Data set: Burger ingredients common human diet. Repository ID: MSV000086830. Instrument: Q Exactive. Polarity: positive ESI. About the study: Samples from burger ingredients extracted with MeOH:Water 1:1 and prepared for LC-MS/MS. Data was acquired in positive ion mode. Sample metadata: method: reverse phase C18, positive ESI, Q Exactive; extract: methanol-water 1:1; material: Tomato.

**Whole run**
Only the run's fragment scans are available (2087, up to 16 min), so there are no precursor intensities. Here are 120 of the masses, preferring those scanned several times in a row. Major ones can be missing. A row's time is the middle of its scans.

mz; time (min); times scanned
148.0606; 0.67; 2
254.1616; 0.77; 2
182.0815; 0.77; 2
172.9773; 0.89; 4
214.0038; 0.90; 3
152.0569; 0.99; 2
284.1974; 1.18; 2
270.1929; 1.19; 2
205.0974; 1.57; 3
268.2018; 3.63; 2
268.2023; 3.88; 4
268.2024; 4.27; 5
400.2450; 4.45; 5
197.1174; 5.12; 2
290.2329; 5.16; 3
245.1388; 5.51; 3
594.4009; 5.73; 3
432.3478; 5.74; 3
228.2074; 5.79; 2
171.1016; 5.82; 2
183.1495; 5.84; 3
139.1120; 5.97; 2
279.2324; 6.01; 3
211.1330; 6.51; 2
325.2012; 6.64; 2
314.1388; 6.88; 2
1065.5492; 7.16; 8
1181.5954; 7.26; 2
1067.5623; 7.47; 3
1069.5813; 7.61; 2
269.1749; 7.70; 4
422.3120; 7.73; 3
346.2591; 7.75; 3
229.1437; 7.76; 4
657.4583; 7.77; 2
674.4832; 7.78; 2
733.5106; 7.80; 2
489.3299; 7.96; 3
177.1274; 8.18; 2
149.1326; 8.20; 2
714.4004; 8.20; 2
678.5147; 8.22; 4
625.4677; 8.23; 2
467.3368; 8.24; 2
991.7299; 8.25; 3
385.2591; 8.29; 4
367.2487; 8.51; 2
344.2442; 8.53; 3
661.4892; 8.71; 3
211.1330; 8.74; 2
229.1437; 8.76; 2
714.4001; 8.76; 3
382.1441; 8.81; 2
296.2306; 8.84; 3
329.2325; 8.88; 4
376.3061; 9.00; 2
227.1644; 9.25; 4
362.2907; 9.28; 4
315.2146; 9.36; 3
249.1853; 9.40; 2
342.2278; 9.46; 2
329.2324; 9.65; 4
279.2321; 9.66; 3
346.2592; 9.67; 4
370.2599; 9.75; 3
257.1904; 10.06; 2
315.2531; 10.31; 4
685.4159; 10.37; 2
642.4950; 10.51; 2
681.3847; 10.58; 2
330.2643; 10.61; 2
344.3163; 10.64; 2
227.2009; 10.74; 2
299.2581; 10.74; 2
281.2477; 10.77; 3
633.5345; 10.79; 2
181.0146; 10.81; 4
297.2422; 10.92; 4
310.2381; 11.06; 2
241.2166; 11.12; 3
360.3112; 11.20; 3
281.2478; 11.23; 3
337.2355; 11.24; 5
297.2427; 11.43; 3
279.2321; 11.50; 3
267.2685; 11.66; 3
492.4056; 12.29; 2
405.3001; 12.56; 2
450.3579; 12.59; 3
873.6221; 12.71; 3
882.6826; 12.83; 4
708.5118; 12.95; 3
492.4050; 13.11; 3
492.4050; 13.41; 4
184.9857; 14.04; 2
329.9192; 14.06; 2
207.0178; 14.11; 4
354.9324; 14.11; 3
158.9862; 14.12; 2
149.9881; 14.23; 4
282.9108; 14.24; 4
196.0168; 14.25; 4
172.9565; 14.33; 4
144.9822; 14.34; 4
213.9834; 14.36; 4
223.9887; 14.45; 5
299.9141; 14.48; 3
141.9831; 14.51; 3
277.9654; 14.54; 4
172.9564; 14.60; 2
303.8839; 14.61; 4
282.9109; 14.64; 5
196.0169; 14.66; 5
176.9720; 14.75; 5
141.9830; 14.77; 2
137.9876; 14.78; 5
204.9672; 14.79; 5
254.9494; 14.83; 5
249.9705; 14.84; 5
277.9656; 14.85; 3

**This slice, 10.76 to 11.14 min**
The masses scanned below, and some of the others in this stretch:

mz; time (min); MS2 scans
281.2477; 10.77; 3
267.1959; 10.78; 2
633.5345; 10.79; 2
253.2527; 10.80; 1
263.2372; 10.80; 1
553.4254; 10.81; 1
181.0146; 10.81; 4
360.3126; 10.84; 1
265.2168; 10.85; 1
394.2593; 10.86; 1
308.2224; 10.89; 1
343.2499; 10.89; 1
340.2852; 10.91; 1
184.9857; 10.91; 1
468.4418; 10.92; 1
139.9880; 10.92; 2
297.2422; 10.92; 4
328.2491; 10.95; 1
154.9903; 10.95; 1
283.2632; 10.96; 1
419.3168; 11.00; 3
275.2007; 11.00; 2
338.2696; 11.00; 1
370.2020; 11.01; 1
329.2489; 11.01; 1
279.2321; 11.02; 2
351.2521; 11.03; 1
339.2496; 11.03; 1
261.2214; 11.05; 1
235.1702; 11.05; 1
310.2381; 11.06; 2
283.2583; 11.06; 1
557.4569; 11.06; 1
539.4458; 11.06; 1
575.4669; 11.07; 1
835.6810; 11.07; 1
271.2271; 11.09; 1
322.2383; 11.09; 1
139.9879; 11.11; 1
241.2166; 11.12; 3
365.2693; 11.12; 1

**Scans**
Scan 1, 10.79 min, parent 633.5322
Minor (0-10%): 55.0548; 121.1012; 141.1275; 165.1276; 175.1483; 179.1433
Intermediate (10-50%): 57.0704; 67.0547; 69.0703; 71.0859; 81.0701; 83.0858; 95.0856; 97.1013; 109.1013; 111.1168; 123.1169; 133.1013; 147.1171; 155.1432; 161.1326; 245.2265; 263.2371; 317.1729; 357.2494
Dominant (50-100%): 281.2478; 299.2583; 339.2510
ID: Peaks explained: 299.2583 C18H35O3+, 281.2478 C18H33O2+. Tentative composition C36H73O8+. Estimated probability 0.82.

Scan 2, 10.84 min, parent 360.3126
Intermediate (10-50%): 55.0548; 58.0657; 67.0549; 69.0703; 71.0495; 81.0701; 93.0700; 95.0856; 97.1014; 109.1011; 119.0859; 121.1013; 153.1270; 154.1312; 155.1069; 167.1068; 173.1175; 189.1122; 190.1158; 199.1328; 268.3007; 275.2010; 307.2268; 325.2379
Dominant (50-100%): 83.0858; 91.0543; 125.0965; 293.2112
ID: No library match. No formula scored well. Fragments with one fitting formula: 125.0965 C8H13O+, 109.1011 C8H13+, 91.0543 C7H7+, 83.0858 C6H11+, 55.0548 C4H7+. Often a marker: 91.0543 (benzyl or tropylium); isomers are possible.

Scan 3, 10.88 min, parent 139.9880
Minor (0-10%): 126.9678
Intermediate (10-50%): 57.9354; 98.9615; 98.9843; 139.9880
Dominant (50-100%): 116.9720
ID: Likely inorganic or metal-containing ion. Estimated probability 0.80.

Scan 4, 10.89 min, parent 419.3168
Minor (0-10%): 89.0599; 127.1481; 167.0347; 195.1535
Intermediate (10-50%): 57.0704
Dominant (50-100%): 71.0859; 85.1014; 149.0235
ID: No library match. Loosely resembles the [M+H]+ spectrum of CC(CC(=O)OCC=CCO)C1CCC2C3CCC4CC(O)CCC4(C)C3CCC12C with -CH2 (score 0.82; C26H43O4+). Candidate ion formulas, none certain: C26H43O4+, score 0.67. If right, neutral C26H42O4, [M+H]+. Under C26H43O4+: fragment formulas: 149.0235 C8H5O3+, 85.1014 C6H13+, 71.0859 C5H11+.

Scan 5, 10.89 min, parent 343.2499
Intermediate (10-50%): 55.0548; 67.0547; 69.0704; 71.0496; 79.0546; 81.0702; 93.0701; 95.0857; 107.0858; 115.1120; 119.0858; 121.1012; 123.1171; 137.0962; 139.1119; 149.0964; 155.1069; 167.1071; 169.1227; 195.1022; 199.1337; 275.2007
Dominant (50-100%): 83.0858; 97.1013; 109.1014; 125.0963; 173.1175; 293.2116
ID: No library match. No formula scored well. Fragments with one fitting formula: 173.1175 C9H17O3+, 125.0963 C8H13O+, 109.1014 C8H13+, 97.1013 C7H13+, 83.0858 C6H11+.

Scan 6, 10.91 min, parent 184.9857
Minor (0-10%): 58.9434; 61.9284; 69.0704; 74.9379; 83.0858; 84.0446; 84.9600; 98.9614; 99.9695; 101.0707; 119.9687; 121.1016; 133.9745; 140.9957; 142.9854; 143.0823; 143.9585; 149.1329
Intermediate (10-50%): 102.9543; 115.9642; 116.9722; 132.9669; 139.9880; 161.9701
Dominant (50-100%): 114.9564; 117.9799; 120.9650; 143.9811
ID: Likely inorganic or metal-containing ion. Estimated probability 0.80.

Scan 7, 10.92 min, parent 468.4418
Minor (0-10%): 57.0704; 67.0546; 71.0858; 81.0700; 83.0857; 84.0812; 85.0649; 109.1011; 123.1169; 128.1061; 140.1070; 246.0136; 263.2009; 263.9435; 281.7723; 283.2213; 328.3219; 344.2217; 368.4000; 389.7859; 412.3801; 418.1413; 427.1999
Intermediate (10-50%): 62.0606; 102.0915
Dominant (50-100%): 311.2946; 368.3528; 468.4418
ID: Peaks explained: 368.3528 C23H46NO2+, 311.2946 C20H39O2+, 102.0915 C5H12NO+, 62.0606 C2H8NO+. Likely CCCCCCCCCCCCCCCCCC(=O)OCCN1C(C)(C)CC(O)CC1(C)C or a close isomer (C29H57NO3, [M+H]+). Estimated probability 0.70. Likely class: Fatty Acyls.

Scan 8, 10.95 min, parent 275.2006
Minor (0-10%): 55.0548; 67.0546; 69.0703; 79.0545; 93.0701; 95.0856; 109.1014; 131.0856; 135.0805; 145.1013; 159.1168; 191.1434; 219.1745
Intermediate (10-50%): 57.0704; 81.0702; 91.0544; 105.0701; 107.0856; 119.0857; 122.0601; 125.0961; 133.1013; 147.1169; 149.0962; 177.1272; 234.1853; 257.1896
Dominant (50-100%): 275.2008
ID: Peaks explained: 133.1013 C10H13+, 119.0857 C9H11+. The ion is C18H27O2+. Estimated probability 1.00.

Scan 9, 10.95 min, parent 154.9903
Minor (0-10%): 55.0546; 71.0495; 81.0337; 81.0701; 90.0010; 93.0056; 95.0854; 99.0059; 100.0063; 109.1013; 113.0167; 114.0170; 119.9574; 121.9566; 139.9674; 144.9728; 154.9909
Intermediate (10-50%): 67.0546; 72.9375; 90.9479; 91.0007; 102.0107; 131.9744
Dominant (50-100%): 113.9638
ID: Reads as iron adduct ion (FeC4H7N2O+). Estimated probability 0.86.

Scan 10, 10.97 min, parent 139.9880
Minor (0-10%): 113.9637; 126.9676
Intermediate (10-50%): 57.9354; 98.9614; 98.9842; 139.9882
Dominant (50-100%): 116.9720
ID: Likely inorganic or metal-containing ion. Estimated probability 0.80.

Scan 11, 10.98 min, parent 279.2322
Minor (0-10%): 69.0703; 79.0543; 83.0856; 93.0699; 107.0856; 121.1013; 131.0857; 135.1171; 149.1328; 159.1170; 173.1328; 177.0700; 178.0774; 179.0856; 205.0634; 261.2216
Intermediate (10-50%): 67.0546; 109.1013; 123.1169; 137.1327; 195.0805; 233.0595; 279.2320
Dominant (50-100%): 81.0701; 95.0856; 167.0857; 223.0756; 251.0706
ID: Assigned ions: 95.0856 C7H11+, 81.0701 C6H9+, 67.0546 C5H7+. The ion is C18H31O2+. Some main peaks are unassigned, so the spectrum may be mixed.

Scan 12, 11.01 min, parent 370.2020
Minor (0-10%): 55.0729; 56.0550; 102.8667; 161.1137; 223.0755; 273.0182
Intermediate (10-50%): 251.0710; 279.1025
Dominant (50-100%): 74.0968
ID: Tentative composition C22H28NO4+. A better scan would help confirm this. Estimated probability 0.78.

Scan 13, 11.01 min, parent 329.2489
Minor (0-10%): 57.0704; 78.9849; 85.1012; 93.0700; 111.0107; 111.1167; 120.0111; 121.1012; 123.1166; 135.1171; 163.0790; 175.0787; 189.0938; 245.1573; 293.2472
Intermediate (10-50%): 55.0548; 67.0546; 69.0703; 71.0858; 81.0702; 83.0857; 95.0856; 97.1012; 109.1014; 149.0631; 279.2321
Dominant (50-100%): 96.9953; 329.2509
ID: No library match. No formula scored well. Fragments with one fitting formula: 97.1012 C7H13+, 95.0856 C7H11+, 83.0857 C6H11+, 81.0702 C6H9+, 69.0703 C5H9+.

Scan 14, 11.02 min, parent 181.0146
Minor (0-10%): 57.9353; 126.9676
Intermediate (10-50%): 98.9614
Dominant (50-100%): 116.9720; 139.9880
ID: Likely inorganic or metal-containing ion. Estimated probability 0.80.

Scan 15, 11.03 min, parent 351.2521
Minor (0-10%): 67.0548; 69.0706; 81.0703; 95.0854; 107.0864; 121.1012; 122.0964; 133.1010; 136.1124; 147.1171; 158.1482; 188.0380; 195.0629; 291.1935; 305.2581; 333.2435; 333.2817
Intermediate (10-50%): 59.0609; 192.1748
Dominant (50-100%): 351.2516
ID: Tentative composition C21H35O4+. A better scan would help confirm this.

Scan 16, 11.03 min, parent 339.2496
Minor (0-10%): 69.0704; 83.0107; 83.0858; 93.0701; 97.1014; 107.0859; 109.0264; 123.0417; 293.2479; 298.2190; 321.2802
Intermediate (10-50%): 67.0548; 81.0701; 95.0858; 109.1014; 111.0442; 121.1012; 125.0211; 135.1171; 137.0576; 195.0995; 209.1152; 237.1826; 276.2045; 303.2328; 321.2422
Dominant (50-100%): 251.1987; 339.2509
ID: Tentative composition C18H36NaO4+. Another ion of the same compound would help confirm this. Estimated probability 0.51.

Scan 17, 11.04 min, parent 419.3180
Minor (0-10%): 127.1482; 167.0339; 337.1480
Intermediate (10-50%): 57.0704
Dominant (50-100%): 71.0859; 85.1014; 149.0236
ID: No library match. No formula scored well. Fragments with one fitting formula: 85.1014 C6H13+, 71.0859 C5H11+, 57.0704 C4H9+.

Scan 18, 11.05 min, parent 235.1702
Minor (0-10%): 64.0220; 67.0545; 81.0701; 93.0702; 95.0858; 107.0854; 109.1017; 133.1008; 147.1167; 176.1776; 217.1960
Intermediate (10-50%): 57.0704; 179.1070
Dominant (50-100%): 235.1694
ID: Fragments: 179.1070 C11H15O2+, 57.0704 C4H9+. [M+H]+ of C15H22O2, probably 3,5-Ditert-butyl-4-hydroxybenzaldehyde, CC(C)(C)c1cc(C=O)cc(C(C)(C)C)c1O. Estimated probability 0.84.
Chance of each structure for C15H22O2 [M+H]+:
- 0.84 3,5-Ditert-butyl-4-hydroxybenzaldehyde, CC(C)(C)c1cc(C=O)cc(C(C)(C)C)c1O
- 0.06 3,5-Di-tert-butylsalicylaldehyde, CC(C)(C)c1cc(C=O)c(O)c(C(C)(C)C)c1
- 0.10 not listed

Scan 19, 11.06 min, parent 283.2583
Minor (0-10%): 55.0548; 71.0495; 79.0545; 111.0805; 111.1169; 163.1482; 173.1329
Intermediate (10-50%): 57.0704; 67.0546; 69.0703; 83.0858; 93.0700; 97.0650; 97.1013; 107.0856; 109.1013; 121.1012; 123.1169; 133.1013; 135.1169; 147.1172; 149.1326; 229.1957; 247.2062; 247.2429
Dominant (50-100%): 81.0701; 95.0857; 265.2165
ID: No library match. No formula scored well. Fragments with one fitting formula: 83.0858 C6H11+, 81.0701 C6H9+, 69.0703 C5H9+, 67.0546 C5H7+, 57.0704 C4H9+.

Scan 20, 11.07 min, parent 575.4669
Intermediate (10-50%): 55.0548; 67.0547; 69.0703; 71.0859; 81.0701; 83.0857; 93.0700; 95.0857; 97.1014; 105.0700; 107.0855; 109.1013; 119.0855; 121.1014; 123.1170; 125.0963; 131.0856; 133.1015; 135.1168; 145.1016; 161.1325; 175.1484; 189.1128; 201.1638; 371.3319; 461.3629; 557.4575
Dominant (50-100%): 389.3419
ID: Tentative composition C36H63O5+. This spectrum alone may not be enough to confirm it. Estimated probability 0.67.

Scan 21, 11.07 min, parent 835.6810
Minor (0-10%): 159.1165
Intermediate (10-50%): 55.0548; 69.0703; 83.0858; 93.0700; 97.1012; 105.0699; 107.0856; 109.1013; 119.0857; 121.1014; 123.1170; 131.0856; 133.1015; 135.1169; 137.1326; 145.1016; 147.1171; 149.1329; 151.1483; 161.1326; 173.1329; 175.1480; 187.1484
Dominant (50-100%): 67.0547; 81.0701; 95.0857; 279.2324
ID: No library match. No formula scored well. Fragments with one fitting formula: 123.1170 C9H15+, 109.1013 C8H13+, 95.0857 C7H11+, 81.0701 C6H9+, 67.0547 C5H7+.

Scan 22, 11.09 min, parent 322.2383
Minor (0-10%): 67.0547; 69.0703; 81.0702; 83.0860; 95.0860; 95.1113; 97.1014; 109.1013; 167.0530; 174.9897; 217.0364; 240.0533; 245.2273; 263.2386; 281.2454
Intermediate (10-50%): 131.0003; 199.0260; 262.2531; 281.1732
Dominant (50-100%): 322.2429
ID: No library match. No formula scored well. Fragments with one fitting formula: 97.1014 C7H13+, 95.0860 C7H11+, 83.0860 C6H11+, 81.0702 C6H9+, 69.0703 C5H9+.

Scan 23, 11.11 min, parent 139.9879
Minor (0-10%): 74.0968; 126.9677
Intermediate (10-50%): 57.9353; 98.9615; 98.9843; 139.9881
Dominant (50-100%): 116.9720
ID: Likely inorganic or metal-containing ion. Estimated probability 0.80.

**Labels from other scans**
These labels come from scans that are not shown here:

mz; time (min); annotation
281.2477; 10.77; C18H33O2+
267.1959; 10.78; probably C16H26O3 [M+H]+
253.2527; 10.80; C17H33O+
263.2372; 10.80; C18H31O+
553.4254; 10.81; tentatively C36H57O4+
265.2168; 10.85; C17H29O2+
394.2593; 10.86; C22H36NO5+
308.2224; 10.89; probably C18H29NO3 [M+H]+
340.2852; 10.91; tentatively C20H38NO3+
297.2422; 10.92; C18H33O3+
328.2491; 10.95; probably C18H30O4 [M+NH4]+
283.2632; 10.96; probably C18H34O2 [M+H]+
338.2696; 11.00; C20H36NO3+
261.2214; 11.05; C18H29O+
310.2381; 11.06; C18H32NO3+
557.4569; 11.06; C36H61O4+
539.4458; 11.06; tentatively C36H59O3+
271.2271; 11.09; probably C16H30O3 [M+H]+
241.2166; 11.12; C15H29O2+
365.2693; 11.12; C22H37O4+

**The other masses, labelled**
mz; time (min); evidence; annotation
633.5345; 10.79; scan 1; tentatively C36H73O8+
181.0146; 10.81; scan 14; probably an inorganic or metal-containing ion
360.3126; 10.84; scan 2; unknown
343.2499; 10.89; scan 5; unknown
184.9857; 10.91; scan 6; probably an inorganic or metal-containing ion
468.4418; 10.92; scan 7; likely CCCCCCCCCCCCCCCCCC(=O)OCCN1C(C)(C)CC(O)CC1(C)C or an isomer, C29H57NO3 [M+H]+, usually a lab contaminant
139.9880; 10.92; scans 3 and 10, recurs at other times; probably an inorganic or metal-containing ion (perhaps background, or a peak's tail)
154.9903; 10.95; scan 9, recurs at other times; probably an iron adduct ion (perhaps background, or a peak's tail)
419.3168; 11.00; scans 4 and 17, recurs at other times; unknown (perhaps background, or a peak's tail)
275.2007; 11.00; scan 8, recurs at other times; C18H27O2+ (perhaps background, or a peak's tail)
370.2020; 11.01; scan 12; tentatively C22H28NO4+
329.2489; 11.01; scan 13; unknown
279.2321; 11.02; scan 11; probably C18H31O2+ (the spectrum may be mixed)
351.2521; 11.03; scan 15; tentatively C21H35O4+
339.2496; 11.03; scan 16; tentatively C18H36NaO4+
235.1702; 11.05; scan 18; likely 3,5-Ditert-butyl-4-hydroxybenzaldehyde, C15H22O2 [M+H]+, usually a lab contaminant
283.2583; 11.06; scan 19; unknown
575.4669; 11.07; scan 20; tentatively C36H63O5+
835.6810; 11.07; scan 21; unknown
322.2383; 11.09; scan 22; unknown
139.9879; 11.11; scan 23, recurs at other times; probably an inorganic or metal-containing ion (perhaps background, or a peak's tail)